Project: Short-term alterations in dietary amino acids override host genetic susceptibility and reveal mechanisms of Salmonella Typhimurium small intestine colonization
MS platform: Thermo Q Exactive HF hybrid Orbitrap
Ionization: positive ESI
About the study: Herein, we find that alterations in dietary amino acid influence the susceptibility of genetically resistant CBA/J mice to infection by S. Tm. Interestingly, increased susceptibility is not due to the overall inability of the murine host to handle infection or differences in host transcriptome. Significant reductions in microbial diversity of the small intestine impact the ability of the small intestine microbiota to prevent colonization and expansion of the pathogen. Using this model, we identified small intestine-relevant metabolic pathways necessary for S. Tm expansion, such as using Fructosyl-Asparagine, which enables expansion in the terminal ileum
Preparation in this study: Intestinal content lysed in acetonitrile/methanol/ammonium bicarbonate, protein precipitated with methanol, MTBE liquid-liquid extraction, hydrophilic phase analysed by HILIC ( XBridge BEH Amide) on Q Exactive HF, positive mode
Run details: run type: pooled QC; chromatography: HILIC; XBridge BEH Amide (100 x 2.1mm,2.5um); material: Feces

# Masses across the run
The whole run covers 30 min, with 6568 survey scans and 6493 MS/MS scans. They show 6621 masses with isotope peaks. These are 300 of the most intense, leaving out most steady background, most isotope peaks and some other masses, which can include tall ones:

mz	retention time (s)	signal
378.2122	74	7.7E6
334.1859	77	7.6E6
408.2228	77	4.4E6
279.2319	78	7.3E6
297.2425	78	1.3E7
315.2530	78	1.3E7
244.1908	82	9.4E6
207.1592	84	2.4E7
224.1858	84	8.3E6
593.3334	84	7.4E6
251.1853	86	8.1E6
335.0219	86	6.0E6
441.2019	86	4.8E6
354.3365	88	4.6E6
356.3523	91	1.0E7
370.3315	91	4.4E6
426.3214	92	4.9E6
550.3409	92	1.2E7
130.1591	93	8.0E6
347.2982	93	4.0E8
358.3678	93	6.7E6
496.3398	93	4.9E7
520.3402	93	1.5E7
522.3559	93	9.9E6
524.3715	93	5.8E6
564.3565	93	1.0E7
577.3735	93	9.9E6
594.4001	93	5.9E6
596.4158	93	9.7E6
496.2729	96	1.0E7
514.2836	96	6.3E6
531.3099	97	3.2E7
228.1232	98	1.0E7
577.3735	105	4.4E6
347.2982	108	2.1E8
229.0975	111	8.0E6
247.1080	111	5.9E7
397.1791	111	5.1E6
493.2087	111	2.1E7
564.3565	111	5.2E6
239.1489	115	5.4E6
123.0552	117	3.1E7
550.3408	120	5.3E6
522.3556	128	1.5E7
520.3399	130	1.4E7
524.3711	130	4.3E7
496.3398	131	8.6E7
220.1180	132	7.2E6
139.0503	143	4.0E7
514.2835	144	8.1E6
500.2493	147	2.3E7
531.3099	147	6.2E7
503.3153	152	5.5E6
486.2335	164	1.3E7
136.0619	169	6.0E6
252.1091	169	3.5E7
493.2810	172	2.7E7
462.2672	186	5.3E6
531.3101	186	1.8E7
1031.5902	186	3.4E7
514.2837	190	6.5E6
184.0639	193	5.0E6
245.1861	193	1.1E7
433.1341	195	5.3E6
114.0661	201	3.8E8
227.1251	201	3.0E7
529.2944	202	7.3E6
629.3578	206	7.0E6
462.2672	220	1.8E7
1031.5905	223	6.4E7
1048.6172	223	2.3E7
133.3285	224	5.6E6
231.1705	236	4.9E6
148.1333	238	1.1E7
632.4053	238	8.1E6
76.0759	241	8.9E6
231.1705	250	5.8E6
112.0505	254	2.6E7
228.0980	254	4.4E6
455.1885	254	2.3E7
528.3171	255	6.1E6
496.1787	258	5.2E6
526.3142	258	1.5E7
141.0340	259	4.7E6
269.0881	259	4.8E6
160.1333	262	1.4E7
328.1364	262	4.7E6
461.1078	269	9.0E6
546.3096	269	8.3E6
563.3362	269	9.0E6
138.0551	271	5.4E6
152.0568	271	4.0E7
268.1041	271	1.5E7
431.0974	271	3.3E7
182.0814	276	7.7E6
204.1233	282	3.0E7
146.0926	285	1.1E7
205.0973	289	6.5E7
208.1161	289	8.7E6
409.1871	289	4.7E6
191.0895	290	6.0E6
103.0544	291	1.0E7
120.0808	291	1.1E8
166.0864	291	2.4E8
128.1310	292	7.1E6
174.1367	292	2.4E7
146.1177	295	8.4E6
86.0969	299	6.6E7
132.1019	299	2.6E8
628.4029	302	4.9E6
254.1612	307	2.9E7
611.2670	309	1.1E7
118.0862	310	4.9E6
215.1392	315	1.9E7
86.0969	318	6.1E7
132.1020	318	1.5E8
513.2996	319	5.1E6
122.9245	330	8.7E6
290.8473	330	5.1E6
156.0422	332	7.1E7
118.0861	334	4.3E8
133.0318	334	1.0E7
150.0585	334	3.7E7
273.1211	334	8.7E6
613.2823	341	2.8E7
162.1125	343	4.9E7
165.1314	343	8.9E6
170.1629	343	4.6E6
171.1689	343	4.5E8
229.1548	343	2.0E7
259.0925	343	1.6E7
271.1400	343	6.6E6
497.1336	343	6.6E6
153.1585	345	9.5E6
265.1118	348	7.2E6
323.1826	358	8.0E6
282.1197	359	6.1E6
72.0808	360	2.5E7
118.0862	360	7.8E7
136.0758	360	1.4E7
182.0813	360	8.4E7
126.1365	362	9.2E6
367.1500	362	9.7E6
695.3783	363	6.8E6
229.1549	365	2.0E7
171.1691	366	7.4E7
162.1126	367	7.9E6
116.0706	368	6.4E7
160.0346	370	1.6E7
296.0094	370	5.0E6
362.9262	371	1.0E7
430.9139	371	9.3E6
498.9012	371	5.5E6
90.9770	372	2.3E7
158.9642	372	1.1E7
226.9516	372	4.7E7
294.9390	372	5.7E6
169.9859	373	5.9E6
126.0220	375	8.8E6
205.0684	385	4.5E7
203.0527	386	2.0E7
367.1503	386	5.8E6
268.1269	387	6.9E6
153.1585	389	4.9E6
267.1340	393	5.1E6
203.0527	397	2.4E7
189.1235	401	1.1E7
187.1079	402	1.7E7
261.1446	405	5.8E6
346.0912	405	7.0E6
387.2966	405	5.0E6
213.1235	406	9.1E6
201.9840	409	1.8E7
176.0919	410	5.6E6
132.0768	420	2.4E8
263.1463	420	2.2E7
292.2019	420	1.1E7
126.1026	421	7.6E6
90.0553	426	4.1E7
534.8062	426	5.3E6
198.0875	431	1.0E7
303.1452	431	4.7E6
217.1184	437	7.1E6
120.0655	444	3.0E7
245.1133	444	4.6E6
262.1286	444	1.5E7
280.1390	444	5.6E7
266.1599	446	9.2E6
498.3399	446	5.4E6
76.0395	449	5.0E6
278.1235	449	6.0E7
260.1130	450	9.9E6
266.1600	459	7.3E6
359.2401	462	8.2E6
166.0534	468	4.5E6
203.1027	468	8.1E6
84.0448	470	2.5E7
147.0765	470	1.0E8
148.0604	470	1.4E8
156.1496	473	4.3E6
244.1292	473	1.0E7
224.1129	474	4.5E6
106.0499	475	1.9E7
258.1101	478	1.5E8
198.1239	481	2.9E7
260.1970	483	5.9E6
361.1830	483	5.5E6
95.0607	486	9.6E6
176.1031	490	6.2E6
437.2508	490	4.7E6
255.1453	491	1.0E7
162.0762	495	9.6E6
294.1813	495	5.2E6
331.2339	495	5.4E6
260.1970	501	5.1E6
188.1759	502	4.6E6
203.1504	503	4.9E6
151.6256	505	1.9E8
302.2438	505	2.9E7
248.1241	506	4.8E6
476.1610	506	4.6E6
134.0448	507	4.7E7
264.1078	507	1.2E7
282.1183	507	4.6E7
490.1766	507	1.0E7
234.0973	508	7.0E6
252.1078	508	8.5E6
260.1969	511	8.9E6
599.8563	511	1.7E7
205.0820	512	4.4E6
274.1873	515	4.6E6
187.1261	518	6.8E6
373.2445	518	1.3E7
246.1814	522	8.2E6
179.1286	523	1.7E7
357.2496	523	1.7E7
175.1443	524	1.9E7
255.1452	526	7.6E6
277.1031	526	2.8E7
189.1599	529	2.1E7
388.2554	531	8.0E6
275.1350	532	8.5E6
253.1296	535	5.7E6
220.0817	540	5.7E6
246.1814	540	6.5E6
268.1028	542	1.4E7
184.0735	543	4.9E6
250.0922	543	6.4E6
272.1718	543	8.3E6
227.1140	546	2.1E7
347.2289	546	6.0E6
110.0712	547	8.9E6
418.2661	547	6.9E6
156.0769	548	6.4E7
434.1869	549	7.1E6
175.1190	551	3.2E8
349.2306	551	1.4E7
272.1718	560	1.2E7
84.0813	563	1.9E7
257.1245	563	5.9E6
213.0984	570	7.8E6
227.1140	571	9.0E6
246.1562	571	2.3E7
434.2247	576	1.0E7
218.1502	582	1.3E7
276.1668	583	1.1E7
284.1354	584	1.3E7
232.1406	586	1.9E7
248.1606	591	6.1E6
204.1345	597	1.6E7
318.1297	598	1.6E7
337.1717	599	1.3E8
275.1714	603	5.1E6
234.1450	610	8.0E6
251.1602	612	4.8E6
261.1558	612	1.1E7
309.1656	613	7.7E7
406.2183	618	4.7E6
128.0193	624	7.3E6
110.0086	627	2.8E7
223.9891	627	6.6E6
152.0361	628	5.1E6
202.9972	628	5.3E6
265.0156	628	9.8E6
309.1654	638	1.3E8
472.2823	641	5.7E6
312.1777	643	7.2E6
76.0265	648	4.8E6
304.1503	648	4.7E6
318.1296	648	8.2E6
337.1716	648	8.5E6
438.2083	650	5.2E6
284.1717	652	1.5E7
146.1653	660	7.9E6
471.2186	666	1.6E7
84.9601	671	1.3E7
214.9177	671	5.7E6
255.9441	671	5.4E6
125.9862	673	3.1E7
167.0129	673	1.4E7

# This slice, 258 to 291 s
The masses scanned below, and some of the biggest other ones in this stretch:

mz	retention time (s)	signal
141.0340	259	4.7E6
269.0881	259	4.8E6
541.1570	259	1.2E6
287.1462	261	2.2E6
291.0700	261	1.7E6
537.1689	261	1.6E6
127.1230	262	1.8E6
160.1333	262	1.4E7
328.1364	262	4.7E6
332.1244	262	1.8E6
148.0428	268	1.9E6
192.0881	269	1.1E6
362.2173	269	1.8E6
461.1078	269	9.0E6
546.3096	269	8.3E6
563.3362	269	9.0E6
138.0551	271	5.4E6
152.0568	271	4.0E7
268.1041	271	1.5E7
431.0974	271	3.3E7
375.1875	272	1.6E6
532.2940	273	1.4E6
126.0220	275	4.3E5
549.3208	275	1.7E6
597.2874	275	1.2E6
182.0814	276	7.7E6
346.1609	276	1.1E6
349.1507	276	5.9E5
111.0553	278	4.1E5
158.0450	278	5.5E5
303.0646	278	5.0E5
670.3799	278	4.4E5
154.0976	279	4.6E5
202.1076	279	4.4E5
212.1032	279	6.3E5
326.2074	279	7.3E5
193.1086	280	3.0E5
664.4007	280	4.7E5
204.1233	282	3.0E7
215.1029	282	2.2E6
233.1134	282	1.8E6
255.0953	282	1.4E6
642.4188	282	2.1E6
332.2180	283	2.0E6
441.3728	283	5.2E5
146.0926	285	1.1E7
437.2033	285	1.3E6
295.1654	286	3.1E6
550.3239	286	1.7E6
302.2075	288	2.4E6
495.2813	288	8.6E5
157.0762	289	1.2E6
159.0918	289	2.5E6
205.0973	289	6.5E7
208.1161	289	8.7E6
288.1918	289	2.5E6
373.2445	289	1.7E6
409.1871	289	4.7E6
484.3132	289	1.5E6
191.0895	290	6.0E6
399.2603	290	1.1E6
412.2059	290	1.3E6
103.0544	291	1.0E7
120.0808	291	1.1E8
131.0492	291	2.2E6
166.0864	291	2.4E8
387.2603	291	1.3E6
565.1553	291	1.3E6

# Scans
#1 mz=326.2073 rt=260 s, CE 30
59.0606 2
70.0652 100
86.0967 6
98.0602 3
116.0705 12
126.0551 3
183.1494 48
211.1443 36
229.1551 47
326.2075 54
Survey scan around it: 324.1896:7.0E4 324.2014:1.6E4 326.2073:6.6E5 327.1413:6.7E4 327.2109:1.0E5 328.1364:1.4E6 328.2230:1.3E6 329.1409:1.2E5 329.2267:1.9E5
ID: Likely formula C16H27N3O4 ([M+H]+, ion C16H28N3O4+). Confidence 0.96.
Candidates for C16H27N3O4 [M+H]+, with the chance of each:
15% Pro-Ile-Pro, CCC(C)C(NC(=O)C1CCCN1)C(=O)N1CCCC1C(=O)O
8% Ile-Pro-Pro, CCC(C)C(N)C(=O)N1CCCC1C(=O)N1CCCC1C(=O)O
7% Pro-Leu-Pro, CC(C)CC(NC(=O)C1CCCN1)C(=O)N1CCCC1C(=O)O
70% not listed
Fragment ions:
m/z 326.2075 C16H28N3O4+ (precursor)
m/z 229.1551 C11H21N2O3+
m/z 211.1443 C11H19N2O2+
m/z 183.1494 C10H19N2O+
m/z 116.0705 C5H10NO2+
m/z 86.0967 C5H12N+
m/z 70.0652 C4H8N+

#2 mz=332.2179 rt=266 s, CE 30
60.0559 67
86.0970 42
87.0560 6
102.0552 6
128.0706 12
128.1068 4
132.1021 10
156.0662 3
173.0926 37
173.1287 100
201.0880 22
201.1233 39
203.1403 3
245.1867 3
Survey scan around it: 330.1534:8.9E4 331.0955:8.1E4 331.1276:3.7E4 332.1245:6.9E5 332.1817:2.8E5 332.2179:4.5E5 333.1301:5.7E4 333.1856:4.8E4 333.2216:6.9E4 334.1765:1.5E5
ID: Likely formula C15H29N3O5 ([M+H]+, ion C15H30N3O5+). Confidence 0.99. Class: Carboxylic acids and derivatives.
Fragment ions:
m/z 201.1233 C9H17N2O3+
m/z 201.0880 C8H13N2O4+
m/z 173.1287 C8H17N2O2+
m/z 173.0926 C7H13N2O3+
m/z 132.1021 C6H14NO2+
m/z 128.0706 C6H10NO2+
m/z 102.0552 C4H8NO2+
m/z 87.0560 C3H7N2O+
m/z 86.0970 C5H12N+

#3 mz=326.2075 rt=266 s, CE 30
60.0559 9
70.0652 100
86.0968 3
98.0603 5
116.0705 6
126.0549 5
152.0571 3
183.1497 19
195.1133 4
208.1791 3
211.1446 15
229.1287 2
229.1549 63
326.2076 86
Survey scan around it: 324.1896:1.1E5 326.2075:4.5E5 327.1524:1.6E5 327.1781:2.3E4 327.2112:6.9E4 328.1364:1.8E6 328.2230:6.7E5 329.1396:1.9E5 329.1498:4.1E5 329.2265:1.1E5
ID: Likely formula C16H27N3O4 ([M+H]+, ion C16H28N3O4+). Confidence 0.96.
Candidates for C16H27N3O4 [M+H]+, with the chance of each:
15% Pro-Ile-Pro, CCC(C)C(NC(=O)C1CCCN1)C(=O)N1CCCC1C(=O)O
8% Ile-Pro-Pro, CCC(C)C(N)C(=O)N1CCCC1C(=O)N1CCCC1C(=O)O
7% Pro-Leu-Pro, CC(C)CC(NC(=O)C1CCCN1)C(=O)N1CCCC1C(=O)O
70% not listed
Fragment ions:
m/z 326.2076 C16H28N3O4+ (precursor)
m/z 229.1549 C11H21N2O3+
m/z 211.1446 C11H19N2O2+
m/z 183.1497 C10H19N2O+
m/z 126.0549 C6H8NO2+
m/z 116.0705 C5H10NO2+
m/z 98.0603 C5H8NO+
m/z 70.0652 C4H8N+

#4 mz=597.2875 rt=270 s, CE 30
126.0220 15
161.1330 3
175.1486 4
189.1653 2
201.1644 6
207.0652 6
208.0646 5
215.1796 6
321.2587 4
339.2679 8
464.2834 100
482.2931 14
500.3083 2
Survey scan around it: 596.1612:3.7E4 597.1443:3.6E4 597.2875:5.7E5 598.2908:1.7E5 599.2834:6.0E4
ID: Ion formula C26H49N2O9S2+; adduct and structure open.

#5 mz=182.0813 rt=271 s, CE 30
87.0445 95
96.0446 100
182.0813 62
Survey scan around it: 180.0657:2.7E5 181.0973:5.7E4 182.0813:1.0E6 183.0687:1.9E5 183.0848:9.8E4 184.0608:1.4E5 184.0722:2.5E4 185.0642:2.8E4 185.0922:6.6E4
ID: Likely formula C9H11NO3 ([M+H]+, ion C9H12NO3+). Confidence 0.91.
Fragment ions:
m/z 182.0813 C9H12NO3+ (precursor)
m/z 96.0446 C5H6NO+
m/z 87.0445 C4H7O2+

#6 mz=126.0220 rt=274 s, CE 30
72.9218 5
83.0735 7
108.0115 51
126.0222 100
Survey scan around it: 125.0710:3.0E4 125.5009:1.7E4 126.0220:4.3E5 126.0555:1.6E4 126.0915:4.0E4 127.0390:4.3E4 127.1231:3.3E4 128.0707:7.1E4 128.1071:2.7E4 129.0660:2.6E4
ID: Ion formula C2H8NO3S+; adduct and structure open. Possibly formed in the source. Confidence 1.00.
Fragment ions:
m/z 126.0222 C2H8NO3S+ (precursor)
m/z 108.0115 C2H6NO2S+

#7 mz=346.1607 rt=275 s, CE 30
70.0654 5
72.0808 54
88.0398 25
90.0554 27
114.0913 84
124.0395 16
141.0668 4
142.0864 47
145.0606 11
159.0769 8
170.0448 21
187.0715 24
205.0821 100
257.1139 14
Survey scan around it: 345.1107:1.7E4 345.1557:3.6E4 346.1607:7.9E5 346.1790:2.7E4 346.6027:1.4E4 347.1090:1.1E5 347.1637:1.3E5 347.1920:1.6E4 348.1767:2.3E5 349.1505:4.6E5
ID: Likely formula C14H23N3O7 ([M+H]+, ion C14H24N3O7+). Confidence 0.99. Class: Polypeptides.
Candidates for C14H23N3O7 [M+H]+, with the chance of each:
22% CC(=O)NC(C(=O)NC(CC(=O)O)C(=O)NC(C)C(=O)O)C(C)C (in silico)
3% CC(=O)NC(C(=O)NC(C)C(=O)NC(CC(=O)O)C(=O)O)C(C)C
75% not listed
Fragment ions:
m/z 257.1139 C11H17N2O5+
m/z 205.0821 C7H13N2O5+
m/z 187.0715 C7H11N2O4+
m/z 170.0448 C7H8NO4+
m/z 159.0769 C6H11N2O3+
m/z 145.0606 C5H9N2O3+
m/z 142.0864 C7H12NO2+
m/z 124.0395 C6H6NO2+
m/z 114.0913 C6H12NO+
m/z 90.0554 C3H8NO2+
m/z 88.0398 C3H6NO2+
m/z 72.0808 C4H10N+
m/z 70.0654 C4H8N+

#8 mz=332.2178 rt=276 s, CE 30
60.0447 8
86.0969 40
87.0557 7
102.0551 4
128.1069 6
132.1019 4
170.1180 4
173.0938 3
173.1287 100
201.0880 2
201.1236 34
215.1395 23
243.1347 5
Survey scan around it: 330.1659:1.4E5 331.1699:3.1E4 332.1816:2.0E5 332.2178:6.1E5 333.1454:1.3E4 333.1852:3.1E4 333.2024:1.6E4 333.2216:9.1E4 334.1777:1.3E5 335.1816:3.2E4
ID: Likely formula C15H29N3O5 ([M+H]+, ion C15H30N3O5+). Confidence 0.98. Class: Carboxylic acids and derivatives.
Candidates for C15H29N3O5 [M+H]+, with the chance of each:
16% Ser-Ile-Ile, CCC(C)C(NC(=O)C(NC(=O)C(N)CO)C(C)CC)C(=O)O
10% Ser-Ile-Leu, CCC(C)C(NC(=O)C(N)CO)C(=O)NC(CC(C)C)C(=O)O
4% Ser-Leu-Leu, CC(C)CC(NC(=O)C(CC(C)C)NC(=O)C(N)CO)C(=O)O
4% Ser-Leu-Ile, CCC(C)C(NC(=O)C(CC(C)C)NC(=O)C(N)CO)C(=O)O
66% not listed
Fragment ions:
m/z 243.1347 C11H19N2O4+
m/z 215.1395 C10H19N2O3+
m/z 201.1236 C9H17N2O3+
m/z 173.1287 C8H17N2O2+
m/z 132.1019 C6H14NO2+
m/z 128.1069 C7H14NO+
m/z 87.0557 C3H7N2O+
m/z 86.0969 C5H12N+
m/z 60.0447 C2H6NO+

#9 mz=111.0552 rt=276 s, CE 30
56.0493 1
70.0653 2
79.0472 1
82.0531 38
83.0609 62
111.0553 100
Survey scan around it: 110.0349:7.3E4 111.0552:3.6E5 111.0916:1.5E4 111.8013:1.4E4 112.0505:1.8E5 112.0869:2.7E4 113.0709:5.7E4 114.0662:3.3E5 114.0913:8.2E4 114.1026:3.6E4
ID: Ion formula C5H7N2O+; adduct and structure open. Confidence 1.00. Class: Azoles. Possibly formed in the source.
Fragment ions:
m/z 111.0553 C5H7N2O+ (precursor)
m/z 83.0609 C4H7N2+

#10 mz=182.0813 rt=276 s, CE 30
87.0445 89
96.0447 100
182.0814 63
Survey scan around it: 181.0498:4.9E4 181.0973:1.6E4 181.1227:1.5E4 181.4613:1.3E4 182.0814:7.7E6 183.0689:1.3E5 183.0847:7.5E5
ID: Ion formula C9H12NO3+; adduct and structure open. Confidence 0.98.
Candidates for C9H11NO3 [M+H]+, with the chance of each:
37% 4-(4-oxo-1-pyridinyl)butanoic acid, O=C(O)CCCn1ccc(=O)cc1
3% O=C([O-])CCC[n+]1cccc(O)c1 (in silico)
60% not listed
Fragment ions:
m/z 182.0814 C9H12NO3+ (precursor)
m/z 96.0447 C5H6NO+
m/z 87.0445 C4H7O2+

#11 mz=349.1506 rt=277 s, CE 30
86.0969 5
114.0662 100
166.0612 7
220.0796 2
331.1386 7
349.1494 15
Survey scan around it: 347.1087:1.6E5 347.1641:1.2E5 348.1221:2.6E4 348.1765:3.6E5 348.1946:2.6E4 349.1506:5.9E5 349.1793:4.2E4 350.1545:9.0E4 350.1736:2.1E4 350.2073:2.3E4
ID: Formula only (level 4): C16H20N4O5, [M+H]+.
Fragment ions:
m/z 349.1494 C16H21N4O5+ (precursor)
m/z 166.0612 C7H8N3O2+
m/z 114.0662 C4H8N3O+
m/z 86.0969 C5H12N+

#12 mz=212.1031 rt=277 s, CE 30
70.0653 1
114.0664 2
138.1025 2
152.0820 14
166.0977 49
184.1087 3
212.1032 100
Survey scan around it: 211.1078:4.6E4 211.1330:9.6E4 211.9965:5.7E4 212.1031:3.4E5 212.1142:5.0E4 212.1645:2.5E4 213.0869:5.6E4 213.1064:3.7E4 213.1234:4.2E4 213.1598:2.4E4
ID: Ion formula C9H14N3O3+; adduct and structure open. Confidence 1.00.
Fragment ions:
m/z 212.1032 C9H14N3O3+ (precursor)
m/z 184.1087 C8H14N3O2+
m/z 166.0977 C8H12N3O+
m/z 152.0820 C7H10N3O+
m/z 138.1025 C7H12N3+

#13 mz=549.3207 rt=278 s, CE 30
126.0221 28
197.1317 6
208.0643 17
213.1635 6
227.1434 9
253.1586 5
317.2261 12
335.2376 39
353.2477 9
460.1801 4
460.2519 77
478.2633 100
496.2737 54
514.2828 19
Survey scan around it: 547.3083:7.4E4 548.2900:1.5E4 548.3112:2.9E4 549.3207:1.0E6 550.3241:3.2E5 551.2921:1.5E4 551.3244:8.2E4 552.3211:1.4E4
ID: Best ion formula, uncertain: C26H49N2O8S+. This ion alone may not settle the call. Confidence 0.89.
Fragment ions:
m/z 514.2828 C26H44NO7S+
m/z 496.2737 C26H42NO6S+
m/z 478.2633 C26H40NO5S+
m/z 460.2519 C26H38NO4S+
m/z 317.2261 C16H33N2O2S+
m/z 227.1434 C16H19O+
m/z 213.1635 C16H21+
m/z 208.0643 C7H14NO4S+
m/z 197.1317 C15H17+
m/z 126.0221 C2H8NO3S+

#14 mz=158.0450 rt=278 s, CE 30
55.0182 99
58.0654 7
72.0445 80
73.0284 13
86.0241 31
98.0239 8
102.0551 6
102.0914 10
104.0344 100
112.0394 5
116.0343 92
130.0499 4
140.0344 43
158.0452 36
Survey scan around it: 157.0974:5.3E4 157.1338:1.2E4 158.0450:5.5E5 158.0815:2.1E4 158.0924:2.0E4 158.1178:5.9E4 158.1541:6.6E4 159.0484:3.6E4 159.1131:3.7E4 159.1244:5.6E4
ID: Best ion formula, uncertain: C6H8NO4+. Confidence 0.89.
Fragment ions:
m/z 158.0452 C6H8NO4+ (precursor)
m/z 140.0344 C6H6NO3+
m/z 130.0499 C5H8NO3+
m/z 116.0343 C4H6NO3+
m/z 112.0394 C5H6NO2+
m/z 104.0344 C3H6NO3+
m/z 102.0551 C4H8NO2+
m/z 98.0239 C4H4NO2+
m/z 86.0241 C3H4NO2+
m/z 73.0284 C3H5O2+
m/z 72.0445 C3H6NO+
m/z 58.0654 C3H8N+
m/z 55.0182 C3H3O+

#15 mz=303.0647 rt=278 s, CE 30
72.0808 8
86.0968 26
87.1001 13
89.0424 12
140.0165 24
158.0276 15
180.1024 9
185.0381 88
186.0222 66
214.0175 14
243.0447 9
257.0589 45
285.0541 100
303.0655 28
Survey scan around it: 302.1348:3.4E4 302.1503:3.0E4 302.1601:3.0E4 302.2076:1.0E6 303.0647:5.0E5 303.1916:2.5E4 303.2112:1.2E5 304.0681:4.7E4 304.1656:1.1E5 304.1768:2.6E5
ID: Likely formula C11H14N2O6S ([M+H]+, ion C11H15N2O6S+). Confidence 0.78.
Fragment ions:
m/z 303.0655 C11H15N2O6S+ (precursor)
m/z 285.0541 C11H13N2O5S+
m/z 257.0589 C10H13N2O4S+
m/z 214.0175 C8H8NO4S+
m/z 186.0222 C7H8NO3S+
m/z 185.0381 C7H9N2O2S+
m/z 180.1024 C10H14NO2+
m/z 158.0276 C6H8NO2S+
m/z 140.0165 C6H6NOS+
m/z 89.0424 C4H9S+
m/z 86.0968 C5H12N+
m/z 72.0808 C4H10N+

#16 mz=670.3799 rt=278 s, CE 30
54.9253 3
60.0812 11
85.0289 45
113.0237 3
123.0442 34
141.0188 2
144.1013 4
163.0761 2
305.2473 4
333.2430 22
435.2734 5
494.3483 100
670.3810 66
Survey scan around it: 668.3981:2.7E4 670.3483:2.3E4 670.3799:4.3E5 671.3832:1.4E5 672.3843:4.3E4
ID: Likely formula C34H55NO12 ([M+H]+, ion C34H56NO12+). Confidence 0.92. Class: Fatty Acyls.
Candidates for C34H55NO12 [M+H]+, with the chance of each:
22% C[N+](C)(C)CC(CC(=O)[O-])OC(=O)CCCCCCCCCCCCCCc1cc(O)cc(OC2OC(C(=O)O)C(O)C(O)C2O)c1 (in silico)
78% not listed
Fragment ions:
m/z 670.3810 C34H56NO12+ (precursor)
m/z 494.3483 C28H48NO6+
m/z 435.2734 C25H39O6+
m/z 333.2430 C21H33O3+
m/z 305.2473 C20H33O2+
m/z 144.1013 C7H14NO2+
m/z 123.0442 C7H7O2+
m/z 85.0289 C4H5O2+
m/z 60.0812 C3H10N+

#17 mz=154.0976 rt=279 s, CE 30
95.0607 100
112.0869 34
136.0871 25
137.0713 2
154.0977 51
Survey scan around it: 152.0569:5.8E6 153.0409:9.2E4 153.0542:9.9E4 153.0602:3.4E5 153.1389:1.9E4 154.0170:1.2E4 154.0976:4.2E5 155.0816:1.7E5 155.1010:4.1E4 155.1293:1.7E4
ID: Likely N-Acetylhistamine, CC(=O)NCCc1c[nH]cn1 (C7H11N3O, [M+H]+). Confidence 0.88.
Candidates for C7H11N3O [M+H]+, with the chance of each:
88% N-Acetylhistamine, CC(=O)NCCc1c[nH]cn1
12% not listed
Fragment ions:
m/z 154.0977 C7H12N3O+ (precursor)
m/z 136.0871 C7H10N3+
m/z 112.0869 C5H10N3+
m/z 95.0607 C5H7N2+ (*CCc1c[nH]cn1)

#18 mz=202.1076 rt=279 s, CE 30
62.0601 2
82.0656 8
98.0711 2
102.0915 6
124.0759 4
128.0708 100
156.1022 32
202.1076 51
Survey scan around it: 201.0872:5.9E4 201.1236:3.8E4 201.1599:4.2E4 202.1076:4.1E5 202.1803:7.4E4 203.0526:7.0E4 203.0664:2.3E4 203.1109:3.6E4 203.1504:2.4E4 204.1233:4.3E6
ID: Ion formula C9H16NO4+; adduct and structure open. Confidence 1.00. Class: Carboxylic acids and derivatives.
Fragment ions:
m/z 202.1076 C9H16NO4+ (precursor)
m/z 156.1022 C8H14NO2+
m/z 128.0708 C6H10NO2+
m/z 124.0759 C7H10NO+
m/z 102.0915 C5H12NO+
m/z 82.0656 C5H8N+

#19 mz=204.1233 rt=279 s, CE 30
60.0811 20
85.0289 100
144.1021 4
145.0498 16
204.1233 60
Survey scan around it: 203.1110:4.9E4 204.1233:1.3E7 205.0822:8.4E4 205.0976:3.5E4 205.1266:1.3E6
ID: Ion formula C9H18NO4+; adduct and structure open. Confidence 1.00. Class: Carboxylic acids and derivatives.
Fragment ions:
m/z 204.1233 C9H18NO4+ (precursor)
m/z 145.0498 C6H9O4+
m/z 85.0289 C4H5O2+
m/z 60.0811 C3H10N+

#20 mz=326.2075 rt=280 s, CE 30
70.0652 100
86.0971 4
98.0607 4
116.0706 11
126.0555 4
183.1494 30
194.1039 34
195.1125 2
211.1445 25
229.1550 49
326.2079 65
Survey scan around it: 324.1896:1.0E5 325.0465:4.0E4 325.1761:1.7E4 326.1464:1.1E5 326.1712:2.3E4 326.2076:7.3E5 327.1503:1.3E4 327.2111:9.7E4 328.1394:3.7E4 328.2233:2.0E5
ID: Likely formula C16H27N3O4 ([M+H]+, ion C16H28N3O4+). Confidence 0.97. Class: Carboxylic acids and derivatives.
Candidates for C16H27N3O4 [M+H]+, with the chance of each:
21% Pro-Leu-Pro, CC(C)CC(NC(=O)C1CCCN1)C(=O)N1CCCC1C(=O)O
18% Pro-Ile-Pro, CCC(C)C(NC(=O)C1CCCN1)C(=O)N1CCCC1C(=O)O
61% not listed
Fragment ions:
m/z 326.2079 C16H28N3O4+ (precursor)
m/z 229.1550 C11H21N2O3+
m/z 211.1445 C11H19N2O2+
m/z 183.1494 C10H19N2O+
m/z 126.0555 C6H8NO2+
m/z 116.0706 C5H10NO2+
m/z 70.0652 C4H8N+

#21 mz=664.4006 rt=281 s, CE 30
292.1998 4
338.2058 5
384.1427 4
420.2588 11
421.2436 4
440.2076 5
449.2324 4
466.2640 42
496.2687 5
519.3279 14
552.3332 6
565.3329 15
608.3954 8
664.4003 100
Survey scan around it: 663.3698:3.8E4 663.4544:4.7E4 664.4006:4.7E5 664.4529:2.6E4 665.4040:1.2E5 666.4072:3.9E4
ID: Likely formula C30H55N7O8 ([M+Na]+, ion C30H55N7NaO8+). Confidence 0.90. Class: Carboxylic acids and derivatives. This ion alone may not settle the call.
Fragment ions:
m/z 664.4003 C30H55N7NaO8+ (precursor)
m/z 565.3329 C25H46N6NaO7+
m/z 466.2640 C20H37N5NaO6+
m/z 449.2324 C15H34N6NaO8+
m/z 292.1998 C14H27N3NaO2+

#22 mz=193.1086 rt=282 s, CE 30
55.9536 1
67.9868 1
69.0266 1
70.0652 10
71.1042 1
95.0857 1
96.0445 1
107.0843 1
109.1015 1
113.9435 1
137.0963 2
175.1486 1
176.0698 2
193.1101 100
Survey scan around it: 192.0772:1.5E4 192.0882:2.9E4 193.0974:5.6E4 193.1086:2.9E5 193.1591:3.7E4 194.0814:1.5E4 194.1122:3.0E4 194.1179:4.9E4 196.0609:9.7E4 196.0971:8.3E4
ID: Candidate ion formulas, none certain: C9H13N4O+, score 0.80. Top candidate: [M+H]+ of C9H12N4O. Under C9H13N4O+: fragment formulas: 96.0445 C5H6NO+, 95.0857 C7H11+, 70.0652 C4H8N+.

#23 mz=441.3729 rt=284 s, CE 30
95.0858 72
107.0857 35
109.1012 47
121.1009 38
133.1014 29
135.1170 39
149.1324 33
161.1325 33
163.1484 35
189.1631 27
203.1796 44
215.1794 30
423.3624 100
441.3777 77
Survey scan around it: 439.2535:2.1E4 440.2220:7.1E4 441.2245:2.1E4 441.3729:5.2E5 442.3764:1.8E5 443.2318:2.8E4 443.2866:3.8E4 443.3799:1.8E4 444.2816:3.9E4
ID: Putatively Soyaspongenol C (C30H48O2, [M+H]+): CC1(C)C=CC2(C)CCC3(C)C(=CCC4C5(C)CCC(O)C(C)(CO)C5CCC43C)C2C1. Belongs to Prenol lipids.
Fragment ions:
m/z 441.3777 C30H49O2+ (precursor)
m/z 423.3624 C30H47O+
m/z 215.1794 C16H23+
m/z 203.1796 C15H23+
m/z 189.1631 C14H21+
m/z 163.1484 C12H19+
m/z 161.1325 C12H17+
m/z 149.1324 C11H17+
m/z 135.1170 C10H15+
m/z 133.1014 C10H13+
m/z 121.1009 C9H13+
m/z 109.1012 C8H13+
m/z 107.0857 C8H11+
m/z 95.0858 C7H11+

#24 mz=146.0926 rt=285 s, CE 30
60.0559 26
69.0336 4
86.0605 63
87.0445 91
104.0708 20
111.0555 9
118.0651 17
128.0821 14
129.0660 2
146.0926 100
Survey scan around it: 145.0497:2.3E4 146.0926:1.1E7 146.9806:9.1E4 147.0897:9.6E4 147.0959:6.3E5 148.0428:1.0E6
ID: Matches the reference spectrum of 4-guanidinobutanoic acid. Formula C5H11N3O2, ion [M+H]+, structure NC(N)=NCCCC(=O)O. Class: Organic acids and derivatives > Carboxylic acids and derivatives.
Fragment ions:
m/z 146.0926 C5H12N3O2+ (precursor)
m/z 129.0660 C5H9N2O2+
m/z 128.0821 C5H10N3O+
m/z 111.0555 C5H7N2O+
m/z 104.0708 C4H10NO2+
m/z 87.0445 C4H7O2+ (*CCCC(=O)O)
m/z 86.0605 C4H8NO+
m/z 69.0336 C4H5O+

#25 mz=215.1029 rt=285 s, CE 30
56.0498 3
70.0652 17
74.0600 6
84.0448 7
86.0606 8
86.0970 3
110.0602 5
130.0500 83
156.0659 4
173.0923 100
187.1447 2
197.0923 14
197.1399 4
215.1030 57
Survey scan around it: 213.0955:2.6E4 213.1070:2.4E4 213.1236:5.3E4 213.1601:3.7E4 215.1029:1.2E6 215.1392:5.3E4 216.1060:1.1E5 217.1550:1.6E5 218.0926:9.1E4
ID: Ion formula C9H15N2O4+; adduct and structure open. Confidence 0.99.
Fragment ions:
m/z 215.1030 C9H15N2O4+ (precursor)
m/z 197.0923 C9H13N2O3+
m/z 173.0923 C7H13N2O3+
m/z 130.0500 C5H8NO3+
m/z 110.0602 C6H8NO+
m/z 86.0606 C4H8NO+
m/z 84.0448 C4H6NO+
m/z 74.0600 C3H8NO+
m/z 70.0652 C4H8N+

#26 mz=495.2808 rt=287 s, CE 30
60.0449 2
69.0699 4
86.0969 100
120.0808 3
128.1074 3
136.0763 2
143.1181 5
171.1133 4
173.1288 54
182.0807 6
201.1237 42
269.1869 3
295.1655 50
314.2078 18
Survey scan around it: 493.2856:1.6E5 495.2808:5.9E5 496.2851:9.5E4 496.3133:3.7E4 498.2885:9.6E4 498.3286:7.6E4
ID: Likely formula C24H38N4O7 ([M+H]+, ion C24H39N4O7+). Confidence 0.97. Class: Polypeptides.
Candidates for C24H38N4O7 [M+H]+, with the chance of each:
6% CCC(C)C(NC(=O)C(N)CO)C(=O)NC(C(=O)NC(Cc1ccc(O)cc1)C(=O)O)C(C)CC (in silico)
4% CCC(C)C(NC(=O)C(N)CO)C(=O)NC(CC(C)C)C(=O)NC(Cc1ccc(O)cc1)C(=O)O (in silico)
90% not listed
Fragment ions:
m/z 314.2078 C15H28N3O4+
m/z 295.1655 C15H23N2O4+
m/z 201.1237 C9H17N2O3+
m/z 182.0807 C9H12NO3+
m/z 173.1288 C8H17N2O2+
m/z 171.1133 C8H15N2O2+
m/z 143.1181 C7H15N2O+
m/z 86.0969 C5H12N+

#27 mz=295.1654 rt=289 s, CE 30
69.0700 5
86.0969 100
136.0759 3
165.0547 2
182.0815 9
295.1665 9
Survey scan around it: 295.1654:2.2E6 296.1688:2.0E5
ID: Ion formula C15H23N2O4+; adduct and structure open. Confidence 1.00. Class: Carboxylic acids and derivatives.
Fragment ions:
m/z 295.1665 C15H23N2O4+ (precursor)
m/z 182.0815 C9H12NO3+
m/z 86.0969 C5H12N+
m/z 69.0700 C5H9+

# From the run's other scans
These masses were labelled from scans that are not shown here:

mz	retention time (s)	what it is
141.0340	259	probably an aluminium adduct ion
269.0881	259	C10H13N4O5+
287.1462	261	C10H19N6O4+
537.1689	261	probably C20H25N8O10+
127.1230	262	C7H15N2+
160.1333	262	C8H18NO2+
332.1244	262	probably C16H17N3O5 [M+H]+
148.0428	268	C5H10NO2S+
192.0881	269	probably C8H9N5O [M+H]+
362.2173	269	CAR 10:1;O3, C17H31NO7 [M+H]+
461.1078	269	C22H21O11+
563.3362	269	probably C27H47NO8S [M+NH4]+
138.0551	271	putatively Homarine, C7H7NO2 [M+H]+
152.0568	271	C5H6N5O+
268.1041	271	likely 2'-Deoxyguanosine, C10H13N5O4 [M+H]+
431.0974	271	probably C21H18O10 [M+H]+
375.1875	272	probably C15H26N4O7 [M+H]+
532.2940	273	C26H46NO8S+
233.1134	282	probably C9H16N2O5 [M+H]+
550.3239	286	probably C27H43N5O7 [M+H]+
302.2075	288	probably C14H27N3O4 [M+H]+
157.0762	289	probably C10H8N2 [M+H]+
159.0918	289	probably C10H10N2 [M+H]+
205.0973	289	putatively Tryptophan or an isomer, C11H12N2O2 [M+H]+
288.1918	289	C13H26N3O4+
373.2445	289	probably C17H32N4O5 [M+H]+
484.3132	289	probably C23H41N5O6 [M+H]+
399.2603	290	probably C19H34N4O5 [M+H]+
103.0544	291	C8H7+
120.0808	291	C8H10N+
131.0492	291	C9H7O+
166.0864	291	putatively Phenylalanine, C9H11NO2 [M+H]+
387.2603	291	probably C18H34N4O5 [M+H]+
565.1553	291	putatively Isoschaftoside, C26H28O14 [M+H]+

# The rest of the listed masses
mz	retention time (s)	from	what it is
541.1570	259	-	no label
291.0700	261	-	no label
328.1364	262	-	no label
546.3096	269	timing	probably [M+H]+ of the molecule that gives 563.3362 (C27H47NO8S)
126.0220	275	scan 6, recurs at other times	C2H8NO3S+ (perhaps background, or a peak's tail)
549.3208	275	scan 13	tentatively C26H49N2O8S+
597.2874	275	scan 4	probably C26H49N2O9S2+
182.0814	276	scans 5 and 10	probably C9H11NO3 [M+H]+
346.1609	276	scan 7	probably C14H23N3O7 [M+H]+
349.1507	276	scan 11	probably C16H20N4O5 [M+H]+
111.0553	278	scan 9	C5H7N2O+
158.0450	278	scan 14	tentatively C6H8NO4+
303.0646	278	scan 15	probably C11H14N2O6S [M+H]+
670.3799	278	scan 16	probably C34H55NO12 [M+H]+
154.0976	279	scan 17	likely N-Acetylhistamine, C7H11N3O [M+H]+
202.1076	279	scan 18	C9H16NO4+
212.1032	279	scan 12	C9H14N3O3+
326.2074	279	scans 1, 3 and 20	probably C16H27N3O4 [M+H]+
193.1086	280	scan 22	no label
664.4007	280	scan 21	probably C30H55N7O8 [M+Na]+
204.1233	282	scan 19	C9H18NO4+
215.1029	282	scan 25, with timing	probably [M+H-H2O]+ of the molecule that gives 233.1134 (C9H16N2O5)
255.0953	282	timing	probably [M+Na]+ of the molecule that gives 233.1134 (C9H16N2O5)
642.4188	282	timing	probably [M+H]+ of the molecule that gives 664.4007 (C30H55N7O8)
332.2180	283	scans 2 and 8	probably C15H29N3O5 [M+H]+
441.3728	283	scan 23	putatively Soyaspongenol C, C30H48O2 [M+H]+
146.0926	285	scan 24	putatively 4-guanidinobutanoic acid, C5H11N3O2 [M+H]+
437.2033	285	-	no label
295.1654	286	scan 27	C15H23N2O4+
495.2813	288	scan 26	probably C24H38N4O7 [M+H]+
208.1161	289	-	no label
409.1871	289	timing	probably [2M+H]+ of the molecule that gives 205.0973 (putatively Tryptophan or an isomer)
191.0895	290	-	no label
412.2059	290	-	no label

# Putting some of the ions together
- At 269 s, 2 masses probably come from one molecule, C27H47NO8S: 563.3362 [M+NH4]+ and 546.3096 [M+H]+.
- At 280 s, 2 masses probably come from one molecule, C30H55N7O8: 664.4007 [M+Na]+ and 642.4188 [M+H]+.
- At 282 s, 3 masses probably come from one molecule, C9H16N2O5: 233.1134 [M+H]+, 255.0953 [M+Na]+ and 215.1029 [M+H-H2O]+.
- At 289 s, 2 masses probably come from one molecule, putatively Tryptophan or an isomer (C11H12N2O2): 205.0973 [M+H]+ and 409.1871 [2M+H]+.